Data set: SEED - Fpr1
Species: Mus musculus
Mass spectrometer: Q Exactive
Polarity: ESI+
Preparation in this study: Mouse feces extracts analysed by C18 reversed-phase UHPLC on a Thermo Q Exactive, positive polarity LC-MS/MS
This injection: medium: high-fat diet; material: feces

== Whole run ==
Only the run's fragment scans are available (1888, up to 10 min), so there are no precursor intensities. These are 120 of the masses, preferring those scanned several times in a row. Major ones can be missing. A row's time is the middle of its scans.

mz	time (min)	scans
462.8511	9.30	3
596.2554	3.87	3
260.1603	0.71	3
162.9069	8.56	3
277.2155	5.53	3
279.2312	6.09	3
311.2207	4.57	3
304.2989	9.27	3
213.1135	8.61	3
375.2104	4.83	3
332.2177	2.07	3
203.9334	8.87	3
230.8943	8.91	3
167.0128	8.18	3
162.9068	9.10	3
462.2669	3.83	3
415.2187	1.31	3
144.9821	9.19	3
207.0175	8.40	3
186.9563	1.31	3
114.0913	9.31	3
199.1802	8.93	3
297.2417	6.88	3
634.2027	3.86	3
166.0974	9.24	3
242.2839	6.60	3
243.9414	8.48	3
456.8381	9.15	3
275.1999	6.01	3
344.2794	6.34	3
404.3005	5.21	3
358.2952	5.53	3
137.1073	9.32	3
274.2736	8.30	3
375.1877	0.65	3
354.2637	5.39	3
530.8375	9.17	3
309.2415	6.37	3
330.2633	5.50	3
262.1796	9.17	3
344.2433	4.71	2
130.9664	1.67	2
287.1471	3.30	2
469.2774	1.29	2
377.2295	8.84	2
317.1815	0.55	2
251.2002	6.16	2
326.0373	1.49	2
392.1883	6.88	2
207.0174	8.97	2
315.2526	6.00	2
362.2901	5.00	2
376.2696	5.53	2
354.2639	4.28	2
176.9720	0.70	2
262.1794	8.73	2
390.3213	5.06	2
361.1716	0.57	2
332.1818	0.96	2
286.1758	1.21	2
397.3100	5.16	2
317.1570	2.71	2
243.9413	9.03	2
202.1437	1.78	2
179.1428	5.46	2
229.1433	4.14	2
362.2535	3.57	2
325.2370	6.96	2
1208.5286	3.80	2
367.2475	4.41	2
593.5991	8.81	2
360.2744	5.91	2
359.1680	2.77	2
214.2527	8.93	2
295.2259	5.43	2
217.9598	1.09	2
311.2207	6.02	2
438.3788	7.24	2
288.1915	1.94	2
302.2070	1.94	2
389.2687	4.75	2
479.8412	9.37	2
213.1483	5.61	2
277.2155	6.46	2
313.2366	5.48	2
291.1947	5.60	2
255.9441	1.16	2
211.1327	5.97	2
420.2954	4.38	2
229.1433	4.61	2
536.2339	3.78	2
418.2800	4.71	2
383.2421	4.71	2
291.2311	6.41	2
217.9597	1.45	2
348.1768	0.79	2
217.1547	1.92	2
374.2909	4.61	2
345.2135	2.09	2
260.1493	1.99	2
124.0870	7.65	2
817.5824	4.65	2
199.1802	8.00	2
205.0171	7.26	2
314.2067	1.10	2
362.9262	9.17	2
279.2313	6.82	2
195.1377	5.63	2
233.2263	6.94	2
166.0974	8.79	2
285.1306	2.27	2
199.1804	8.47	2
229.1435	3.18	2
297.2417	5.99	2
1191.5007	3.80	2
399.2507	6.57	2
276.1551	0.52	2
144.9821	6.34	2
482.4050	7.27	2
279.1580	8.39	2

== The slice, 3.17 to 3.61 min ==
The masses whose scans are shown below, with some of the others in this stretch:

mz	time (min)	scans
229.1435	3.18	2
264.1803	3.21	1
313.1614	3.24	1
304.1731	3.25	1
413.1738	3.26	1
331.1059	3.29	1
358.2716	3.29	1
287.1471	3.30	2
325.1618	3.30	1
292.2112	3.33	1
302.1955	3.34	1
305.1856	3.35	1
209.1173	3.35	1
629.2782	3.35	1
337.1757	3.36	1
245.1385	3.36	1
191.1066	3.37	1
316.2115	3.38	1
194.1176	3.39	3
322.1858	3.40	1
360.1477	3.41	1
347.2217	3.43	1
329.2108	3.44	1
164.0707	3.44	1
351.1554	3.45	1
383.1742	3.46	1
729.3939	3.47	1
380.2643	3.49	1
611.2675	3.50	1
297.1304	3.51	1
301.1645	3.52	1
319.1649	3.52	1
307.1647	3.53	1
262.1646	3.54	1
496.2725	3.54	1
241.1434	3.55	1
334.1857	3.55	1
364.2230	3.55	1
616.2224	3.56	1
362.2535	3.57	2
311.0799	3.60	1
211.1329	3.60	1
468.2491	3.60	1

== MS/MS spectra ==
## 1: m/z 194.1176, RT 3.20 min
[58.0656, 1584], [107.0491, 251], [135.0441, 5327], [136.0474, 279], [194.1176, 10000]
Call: Tentatively (4-carboxyphenyl)methyl-trimethylazanium, C[N+](C)(C)Cc1ccc(C(=O)O)cc1 (C11H16NO2, [M]+).
Ranked candidates for C11H16NO2 [M]+: (4-carboxyphenyl)methyl-trimethylazanium, C[N+](C)(C)Cc1ccc(C(=O)O)cc1 (0.58); (3-carboxyphenyl)methyl-trimethylazanium, C[N+](C)(C)Cc1cccc(C(=O)O)c1 (0.06); something else (0.36)
Annotated peaks: 58.0656: C3H8N+; 107.0491: C7H7O+; 135.0441: C8H7O2+; 194.1176: C11H16NO2+ precursor

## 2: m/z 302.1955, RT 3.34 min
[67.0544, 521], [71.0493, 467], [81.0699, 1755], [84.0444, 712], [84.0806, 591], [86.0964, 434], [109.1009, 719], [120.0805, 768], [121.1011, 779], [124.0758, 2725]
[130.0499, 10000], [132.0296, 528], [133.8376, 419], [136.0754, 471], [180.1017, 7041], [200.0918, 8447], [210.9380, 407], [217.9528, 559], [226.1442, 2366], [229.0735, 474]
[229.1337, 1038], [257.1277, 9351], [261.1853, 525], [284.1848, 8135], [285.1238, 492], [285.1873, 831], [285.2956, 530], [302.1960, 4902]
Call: Tentative composition C15H28NO5+.
Annotated peaks: 67.0544: C5H7+; 71.0493: C4H7O+; 81.0699: C6H9+; 84.0444: C4H6NO+; 84.0806: C5H10N+; 86.0964: C5H12N+; 109.1009: C8H13+; 120.0805: C8H10N+; 121.1011: C9H13+; 124.0758: C7H10NO+; 130.0499: C5H8NO3+; 132.0296: C4H6NO4+; 136.0754: C8H10NO+; 200.0918: C9H14NO4+; 226.1442: C12H20NO3+; 284.1848: C15H26NO4+; 302.1960: C15H28NO5+ precursor

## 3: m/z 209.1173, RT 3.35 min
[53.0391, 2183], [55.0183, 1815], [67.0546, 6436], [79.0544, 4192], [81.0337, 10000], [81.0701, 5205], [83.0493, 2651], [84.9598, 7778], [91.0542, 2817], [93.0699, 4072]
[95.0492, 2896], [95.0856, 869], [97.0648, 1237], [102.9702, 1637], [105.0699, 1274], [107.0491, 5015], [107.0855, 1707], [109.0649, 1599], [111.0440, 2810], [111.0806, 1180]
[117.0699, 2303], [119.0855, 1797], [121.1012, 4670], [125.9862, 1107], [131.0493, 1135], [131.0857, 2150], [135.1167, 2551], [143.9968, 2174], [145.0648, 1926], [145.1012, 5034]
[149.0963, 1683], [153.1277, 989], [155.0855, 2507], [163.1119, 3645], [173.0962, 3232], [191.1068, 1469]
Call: Ion formula C12H17O3+; adduct and structure open.
Annotated peaks: 53.0391: C4H5+; 55.0183: C3H3O+; 67.0546: C5H7+; 79.0544: C6H7+; 81.0337: C5H5O+; 81.0701: C6H9+; 83.0493: C5H7O+; 91.0542: C7H7+; 93.0699: C7H9+; 95.0492: C6H7O+; 95.0856: C7H11+; 97.0648: C6H9O+; 105.0699: C8H9+; 107.0491: C7H7O+; 107.0855: C8H11+; 109.0649: C7H9O+; 111.0440: C6H7O2+; 111.0806: C7H11O+; 117.0699: C9H9+; 119.0855: C9H11+; 121.1012: C9H13+; 131.0493: C9H7O+; 131.0857: C10H11+; 135.1167: C10H15+; 145.0648: C10H9O+; 145.1012: C11H13+; 149.0963: C10H13O+; 153.1277: C10H17O+; 155.0855: C12H11+; 163.1119: C11H15O+; 173.0962: C12H13O+; 191.1068: C12H15O2+

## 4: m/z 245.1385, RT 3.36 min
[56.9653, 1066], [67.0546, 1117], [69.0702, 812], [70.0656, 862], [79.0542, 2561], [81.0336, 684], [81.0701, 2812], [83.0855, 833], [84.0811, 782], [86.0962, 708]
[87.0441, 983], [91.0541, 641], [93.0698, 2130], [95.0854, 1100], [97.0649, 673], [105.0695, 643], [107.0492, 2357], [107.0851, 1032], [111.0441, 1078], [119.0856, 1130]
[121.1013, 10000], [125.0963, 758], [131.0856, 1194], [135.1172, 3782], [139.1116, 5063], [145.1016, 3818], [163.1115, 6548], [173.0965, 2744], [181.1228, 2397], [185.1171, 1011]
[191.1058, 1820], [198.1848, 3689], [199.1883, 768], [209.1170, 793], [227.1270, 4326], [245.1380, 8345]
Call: C12H21O5+; most likely C12H20O5 as [M+H]+. No structure assigned.
Ranked candidates for C12H20O5 [M+H]+: Pandangolide 1a, CC1CCCCCC(O)C(=O)C(O)CC(=O)O1 (0.09); 6-[5-(carboxymethyl)oxolan-2-yl]hexanoic acid, O=C(O)CCCCCC1CCC(CC(=O)O)O1 (0.05); O=C(O)CCCCCCCC1OC(=O)CC1O (0.03); something else (0.83)
Annotated peaks: 67.0546: C5H7+; 69.0702: C5H9+; 79.0542: C6H7+; 81.0336: C5H5O+; 81.0701: C6H9+; 83.0855: C6H11+; 87.0441: C4H7O2+; 91.0541: C7H7+; 93.0698: C7H9+; 95.0854: C7H11+; 97.0649: C6H9O+; 105.0695: C8H9+; 107.0492: C7H7O+; 107.0851: C8H11+; 111.0441: C6H7O2+; 119.0856: C9H11+; 121.1013: C9H13+; 125.0963: C8H13O+; 131.0856: C10H11+; 135.1172: C10H15+; 139.1116: C9H15O+; 145.1016: C11H13+; 163.1115: C11H15O+; 173.0965: C12H13O+; 181.1228: C11H17O2+; 185.1171: C10H17O3+; 191.1058: C12H15O2+; 209.1170: C12H17O3+; 227.1270: C12H19O4+; 245.1380: C12H21O5+ precursor

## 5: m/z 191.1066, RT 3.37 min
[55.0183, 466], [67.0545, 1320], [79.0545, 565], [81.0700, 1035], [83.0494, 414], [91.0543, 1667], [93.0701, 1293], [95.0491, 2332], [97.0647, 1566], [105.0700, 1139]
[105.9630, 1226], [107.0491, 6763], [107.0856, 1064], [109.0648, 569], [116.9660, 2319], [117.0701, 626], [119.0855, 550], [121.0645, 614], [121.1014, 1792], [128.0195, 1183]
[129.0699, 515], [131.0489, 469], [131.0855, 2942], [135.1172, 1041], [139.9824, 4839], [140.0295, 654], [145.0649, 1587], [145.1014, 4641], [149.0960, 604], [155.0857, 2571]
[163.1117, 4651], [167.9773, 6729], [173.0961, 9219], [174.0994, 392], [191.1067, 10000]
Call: Ion formula C12H15O2+; adduct and structure open.
Annotated peaks: 55.0183: C3H3O+; 67.0545: C5H7+; 79.0545: C6H7+; 81.0700: C6H9+; 83.0494: C5H7O+; 91.0543: C7H7+; 93.0701: C7H9+; 95.0491: C6H7O+; 97.0647: C6H9O+; 105.0700: C8H9+; 107.0491: C7H7O+; 107.0856: C8H11+; 109.0648: C7H9O+; 117.0701: C9H9+; 119.0855: C9H11+; 121.0645: C8H9O+; 121.1014: C9H13+; 129.0699: C10H9+; 131.0489: C9H7O+; 131.0855: C10H11+; 135.1172: C10H15+; 145.0649: C10H9O+; 145.1014: C11H13+; 149.0960: C10H13O+; 155.0857: C12H11+; 163.1117: C11H15O+; 173.0961: C12H13O+; 191.1067: C12H15O2+ precursor

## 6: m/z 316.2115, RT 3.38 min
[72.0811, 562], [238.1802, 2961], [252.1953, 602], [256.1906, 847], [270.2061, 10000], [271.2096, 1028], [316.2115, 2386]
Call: C16H30NO5+; most likely C16H29NO5 as [M+H]+. No structure assigned.
Annotated peaks: 72.0811: C4H10N+; 238.1802: C14H24NO2+; 252.1953: C15H26NO2+; 256.1906: C14H26NO3+; 270.2061: C15H28NO3+; 316.2115: C16H30NO5+ precursor

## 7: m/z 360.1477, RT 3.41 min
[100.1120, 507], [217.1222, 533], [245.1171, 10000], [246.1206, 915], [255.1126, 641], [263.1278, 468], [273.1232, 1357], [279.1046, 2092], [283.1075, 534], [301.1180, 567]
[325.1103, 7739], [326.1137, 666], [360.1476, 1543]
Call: C16H26NO6S+; most likely C16H22O6S as [M+NH4]+. No structure assigned.
Ranked candidates for C16H22O6S [M+NH4]+: C=C1CC(O)C2C(CS(=O)OC)C(=O)OC2C2C(C)C(=O)CC12 (0.15); CC1CC2OC(=O)C(CS(C)(=O)=O)C2C(O)C2(C)C(=O)C=CC12 (0.07); C=C1CC(O)C2C(CS(C)(=O)=O)C(=O)OC2C2C(C)C(=O)CC12 (0.07); something else (0.71)
Annotated peaks: 217.1222: C14H17O2+; 245.1171: C15H17O3+; 263.1278: C15H19O4+; 279.1046: C15H19O3S+; 325.1103: C16H21O5S+; 360.1476: C16H26NO6S+ precursor

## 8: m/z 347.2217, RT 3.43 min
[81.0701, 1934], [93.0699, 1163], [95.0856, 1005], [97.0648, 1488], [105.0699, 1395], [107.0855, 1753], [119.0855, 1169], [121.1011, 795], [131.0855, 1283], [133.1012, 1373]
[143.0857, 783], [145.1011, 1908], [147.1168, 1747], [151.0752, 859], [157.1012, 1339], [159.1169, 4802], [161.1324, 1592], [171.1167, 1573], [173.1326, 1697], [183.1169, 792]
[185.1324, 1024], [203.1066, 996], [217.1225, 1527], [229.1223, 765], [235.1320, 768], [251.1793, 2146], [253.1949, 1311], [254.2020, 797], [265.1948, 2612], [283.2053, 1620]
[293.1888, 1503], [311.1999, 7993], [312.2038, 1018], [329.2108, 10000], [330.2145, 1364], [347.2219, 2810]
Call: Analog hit: Digitoxigenin | CC12CCC(O)CC1CCC1C2CCC2(C)C(C3=CC(=O)OC3)CCC12O | [M+H]+ | delta -28.0313 | -C2H4. 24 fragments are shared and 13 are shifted. So [M+H]+ of C21H30O4. The formula is firmer than the structure.
Annotated peaks: 81.0701: C6H9+; 93.0699: C7H9+; 95.0856: C7H11+; 105.0699: C8H9+; 107.0855: C8H11+; 119.0855: C9H11+; 121.1011: C9H13+; 131.0855: C10H11+; 133.1012: C10H13+; 143.0857: C11H11+; 145.1011: C11H13+; 147.1168: C11H15+; 157.1012: C12H13+; 159.1169: C12H15+; 161.1324: C12H17+; 171.1167: C13H15+; 173.1326: C13H17+; 183.1169: C14H15+; 185.1324: C14H17+; 203.1066: C13H15O2+; 217.1225: C14H17O2+; 229.1223: C15H17O2+; 251.1793: C19H23+; 265.1948: C20H25+; 293.1888: C21H25O+; 311.1999: C21H27O2+; 329.2108: C21H29O3+; 347.2219: C21H31O4+ precursor

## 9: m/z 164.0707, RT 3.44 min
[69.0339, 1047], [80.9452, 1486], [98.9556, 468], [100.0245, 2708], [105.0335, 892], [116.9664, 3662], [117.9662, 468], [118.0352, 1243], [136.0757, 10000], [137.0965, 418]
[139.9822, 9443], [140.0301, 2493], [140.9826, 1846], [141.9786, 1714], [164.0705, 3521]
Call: Ion formula C9H10NO2+; adduct and structure open. This ion alone may not settle the call. Much of the strong signal is not assigned to this ion.

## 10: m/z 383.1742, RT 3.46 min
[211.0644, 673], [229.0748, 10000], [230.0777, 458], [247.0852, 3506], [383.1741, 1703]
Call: Formula candidates: C17H27N4O4S+ 0.16. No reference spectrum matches.

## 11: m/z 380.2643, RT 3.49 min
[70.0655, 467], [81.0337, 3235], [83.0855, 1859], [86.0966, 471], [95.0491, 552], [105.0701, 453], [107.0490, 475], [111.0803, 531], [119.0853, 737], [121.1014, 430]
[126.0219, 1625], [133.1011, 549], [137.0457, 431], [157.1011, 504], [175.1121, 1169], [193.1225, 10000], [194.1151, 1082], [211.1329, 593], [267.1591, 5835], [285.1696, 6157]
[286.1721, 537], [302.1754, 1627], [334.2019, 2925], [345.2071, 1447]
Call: Tentative composition C18H38NO7+. This ion alone may not settle the call.
Annotated peaks: 70.0655: C4H8N+; 81.0337: C5H5O+; 83.0855: C6H11+; 86.0966: C5H12N+; 95.0491: C6H7O+; 105.0701: C8H9+; 107.0490: C7H7O+; 111.0803: C7H11O+; 119.0853: C9H11+; 121.1014: C9H13+; 133.1011: C10H13+; 157.1011: C12H13+; 175.1121: C12H15O+; 193.1225: C12H17O2+; 267.1591: C15H23O4+; 285.1696: C15H25O5+

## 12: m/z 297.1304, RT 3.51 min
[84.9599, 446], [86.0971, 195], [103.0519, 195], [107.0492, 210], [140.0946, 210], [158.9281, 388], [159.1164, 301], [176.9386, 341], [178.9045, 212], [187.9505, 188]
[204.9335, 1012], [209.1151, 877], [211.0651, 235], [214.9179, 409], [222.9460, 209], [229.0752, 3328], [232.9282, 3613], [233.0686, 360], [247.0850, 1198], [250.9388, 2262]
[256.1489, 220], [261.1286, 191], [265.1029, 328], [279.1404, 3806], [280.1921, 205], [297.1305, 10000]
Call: Low-mass fragments fit 159.1164 C12H15+, 107.0492 C7H7O+, 86.0971 C5H12N+. No confident formula. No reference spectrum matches.

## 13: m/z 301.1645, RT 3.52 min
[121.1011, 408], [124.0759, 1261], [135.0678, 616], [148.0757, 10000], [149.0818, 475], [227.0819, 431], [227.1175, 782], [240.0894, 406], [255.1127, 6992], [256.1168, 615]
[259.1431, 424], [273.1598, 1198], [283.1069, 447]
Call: Low-mass fragments fit 124.0759 C7H10NO+. Formula candidates: C16H21N4O2+ 0.09. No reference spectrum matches.

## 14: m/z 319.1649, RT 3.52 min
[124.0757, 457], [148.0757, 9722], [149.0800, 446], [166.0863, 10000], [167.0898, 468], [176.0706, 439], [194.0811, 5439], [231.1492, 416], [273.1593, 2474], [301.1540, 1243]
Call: Ion formula C17H23N2O4+; adduct and structure open.
Annotated peaks: 124.0757: C7H10NO+; 148.0757: C9H10NO+; 166.0863: C9H12NO2+; 176.0706: C10H10NO2+; 194.0811: C10H12NO3+; 231.1492: C14H19N2O+; 273.1593: C16H21N2O2+; 301.1540: C17H21N2O3+

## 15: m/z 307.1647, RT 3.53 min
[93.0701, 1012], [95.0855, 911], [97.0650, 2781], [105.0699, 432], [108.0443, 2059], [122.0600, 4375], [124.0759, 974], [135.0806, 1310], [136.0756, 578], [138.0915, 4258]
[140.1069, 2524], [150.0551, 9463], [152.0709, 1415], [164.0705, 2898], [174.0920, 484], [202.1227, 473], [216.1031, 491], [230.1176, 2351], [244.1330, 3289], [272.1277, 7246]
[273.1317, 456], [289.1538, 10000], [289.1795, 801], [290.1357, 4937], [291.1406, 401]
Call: Ion formula C16H23N2O4+; adduct and structure open.
Annotated peaks: 93.0701: C7H9+; 95.0855: C7H11+; 97.0650: C6H9O+; 105.0699: C8H9+; 108.0443: C6H6NO+; 122.0600: C7H8NO+; 124.0759: C7H10NO+; 135.0806: C9H11O+; 136.0756: C8H10NO+; 138.0915: C8H12NO+; 140.1069: C8H14NO+; 150.0551: C8H8NO2+; 152.0709: C8H10NO2+; 164.0705: C9H10NO2+; 174.0920: C11H12NO+; 202.1227: C13H16NO+; 216.1031: C13H14NO2+; 230.1176: C14H16NO2+; 244.1330: C15H18NO2+; 272.1277: C16H18NO3+; 289.1538: C16H21N2O3+

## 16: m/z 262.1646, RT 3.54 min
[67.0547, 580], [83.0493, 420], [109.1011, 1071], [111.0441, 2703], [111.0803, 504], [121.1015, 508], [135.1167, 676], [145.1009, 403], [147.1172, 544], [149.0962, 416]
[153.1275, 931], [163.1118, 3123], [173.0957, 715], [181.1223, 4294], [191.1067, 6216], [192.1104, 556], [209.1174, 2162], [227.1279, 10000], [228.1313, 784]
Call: C12H24NO5+; most likely C12H20O5 as [M+NH4]+. No structure assigned.
Annotated peaks: 67.0547: C5H7+; 83.0493: C5H7O+; 109.1011: C8H13+; 111.0441: C6H7O2+; 111.0803: C7H11O+; 121.1015: C9H13+; 135.1167: C10H15+; 145.1009: C11H13+; 147.1172: C11H15+; 149.0962: C10H13O+; 153.1275: C10H17O+; 163.1118: C11H15O+; 173.0957: C12H13O+; 181.1223: C11H17O2+; 191.1067: C12H15O2+; 209.1174: C12H17O3+; 227.1279: C12H19O4+

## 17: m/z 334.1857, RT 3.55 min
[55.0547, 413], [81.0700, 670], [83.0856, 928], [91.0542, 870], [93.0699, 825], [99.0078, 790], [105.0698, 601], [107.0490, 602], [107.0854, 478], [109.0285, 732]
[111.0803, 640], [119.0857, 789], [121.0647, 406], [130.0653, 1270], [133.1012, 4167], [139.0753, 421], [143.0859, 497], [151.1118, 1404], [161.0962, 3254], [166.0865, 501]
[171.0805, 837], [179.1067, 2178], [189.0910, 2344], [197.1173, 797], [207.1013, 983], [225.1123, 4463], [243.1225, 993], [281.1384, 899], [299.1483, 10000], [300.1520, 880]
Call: Tentatively the lipid MG 12:3;O3 (C15H24O7, [M+NH4]+).
Annotated peaks: 55.0547: C4H7+; 81.0700: C6H9+; 83.0856: C6H11+; 91.0542: C7H7+; 93.0699: C7H9+; 99.0078: C4H3O3+; 105.0698: C8H9+; 107.0490: C7H7O+; 107.0854: C8H11+; 109.0285: C6H5O2+; 111.0803: C7H11O+; 119.0857: C9H11+; 121.0647: C8H9O+; 133.1012: C10H13+; 139.0753: C8H11O2+; 143.0859: C11H11+; 151.1118: C10H15O+; 161.0962: C11H13O+; 166.0865: C9H12NO2+; 171.0805: C12H11O+; 179.1067: C11H15O2+; 189.0910: C12H13O2+; 197.1173: C11H17O3+; 207.1013: C12H15O3+; 225.1123: C12H17O4+; 243.1225: C12H19O5+; 281.1384: C15H21O5+; 299.1483: C15H23O6+

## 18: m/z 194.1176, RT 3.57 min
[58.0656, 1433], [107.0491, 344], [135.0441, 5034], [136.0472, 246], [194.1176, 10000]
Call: Tentatively (4-carboxyphenyl)methyl-trimethylazanium, C[N+](C)(C)Cc1ccc(C(=O)O)cc1 (C11H16NO2, [M]+).
Ranked candidates for C11H16NO2 [M]+: (4-carboxyphenyl)methyl-trimethylazanium, C[N+](C)(C)Cc1ccc(C(=O)O)cc1 (0.57); (3-carboxyphenyl)methyl-trimethylazanium, C[N+](C)(C)Cc1cccc(C(=O)O)c1 (0.06); something else (0.37)
Annotated peaks: 58.0656: C3H8N+; 107.0491: C7H7O+; 135.0441: C8H7O2+; 194.1176: C11H16NO2+ precursor

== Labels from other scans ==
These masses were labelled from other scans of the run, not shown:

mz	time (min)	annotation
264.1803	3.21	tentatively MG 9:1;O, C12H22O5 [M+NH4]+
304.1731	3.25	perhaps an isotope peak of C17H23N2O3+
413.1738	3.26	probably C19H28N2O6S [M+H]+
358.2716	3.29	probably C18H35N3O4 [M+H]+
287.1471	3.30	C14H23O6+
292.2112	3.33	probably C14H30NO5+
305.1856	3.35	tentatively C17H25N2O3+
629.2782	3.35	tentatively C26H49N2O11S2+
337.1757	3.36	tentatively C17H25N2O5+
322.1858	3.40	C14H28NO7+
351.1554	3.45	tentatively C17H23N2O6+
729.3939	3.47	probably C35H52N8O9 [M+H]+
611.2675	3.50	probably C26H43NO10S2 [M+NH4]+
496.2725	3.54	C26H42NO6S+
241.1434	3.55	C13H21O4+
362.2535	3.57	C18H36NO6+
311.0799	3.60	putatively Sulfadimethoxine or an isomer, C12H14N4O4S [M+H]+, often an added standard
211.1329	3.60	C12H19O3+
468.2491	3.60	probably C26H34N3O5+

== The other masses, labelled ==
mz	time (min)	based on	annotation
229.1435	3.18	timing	probably [M+H-H2O]+ of the molecule that gives 264.1803 (tentatively MG 9:1;O)
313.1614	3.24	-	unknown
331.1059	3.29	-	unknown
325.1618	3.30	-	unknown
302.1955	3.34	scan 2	tentatively C15H28NO5+
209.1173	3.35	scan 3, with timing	probably [M+H-2H2O]+ of the molecule that gives 245.1385 (C12H20O5)
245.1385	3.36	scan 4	probably C12H20O5 [M+H]+
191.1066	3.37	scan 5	C12H15O2+
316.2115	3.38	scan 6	probably C16H29NO5 [M+H]+
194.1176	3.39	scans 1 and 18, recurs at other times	tentatively (4-carboxyphenyl)methyl-trimethylazanium, C11H16NO2 [M]+, usually a lab contaminant (perhaps background, or a peak's tail)
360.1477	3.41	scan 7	probably C16H22O6S [M+NH4]+
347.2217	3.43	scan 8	probably C21H30O4 [M+H]+
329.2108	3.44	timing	probably [M+H-H2O]+ of the molecule that gives 347.2217 (C21H30O4)
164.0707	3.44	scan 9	probably C9H10NO2+ (the spectrum may be mixed)
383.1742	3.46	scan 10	unknown
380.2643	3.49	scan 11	tentatively C18H38NO7+
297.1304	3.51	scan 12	unknown
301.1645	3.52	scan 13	unknown
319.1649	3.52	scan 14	C17H23N2O4+
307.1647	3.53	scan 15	C16H23N2O4+
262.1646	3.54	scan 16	probably C12H20O5 [M+NH4]+
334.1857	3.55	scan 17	tentatively MG 12:3;O3, C15H24O7 [M+NH4]+
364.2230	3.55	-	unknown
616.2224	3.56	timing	probably [M+Na]+ of the molecule that gives 611.2675 (C26H43NO10S2)

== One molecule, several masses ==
- At 3.21 min, 2 masses probably come from one molecule, tentatively MG 9:1;O (C12H22O5): 264.1803 [M+NH4]+ and 229.1435 [M+H-H2O]+.
- At 3.36 min, 2 masses probably come from one molecule, C12H20O5: 245.1385 [M+H]+ and 209.1173 [M+H-2H2O]+.
- At 3.43 min, 2 masses probably come from one molecule, C21H30O4: 347.2217 [M+H]+ and 329.2108 [M+H-H2O]+.
- At 3.50 min, 2 masses probably come from one molecule, C26H43NO10S2: 611.2675 [M+NH4]+ and 616.2224 [M+Na]+.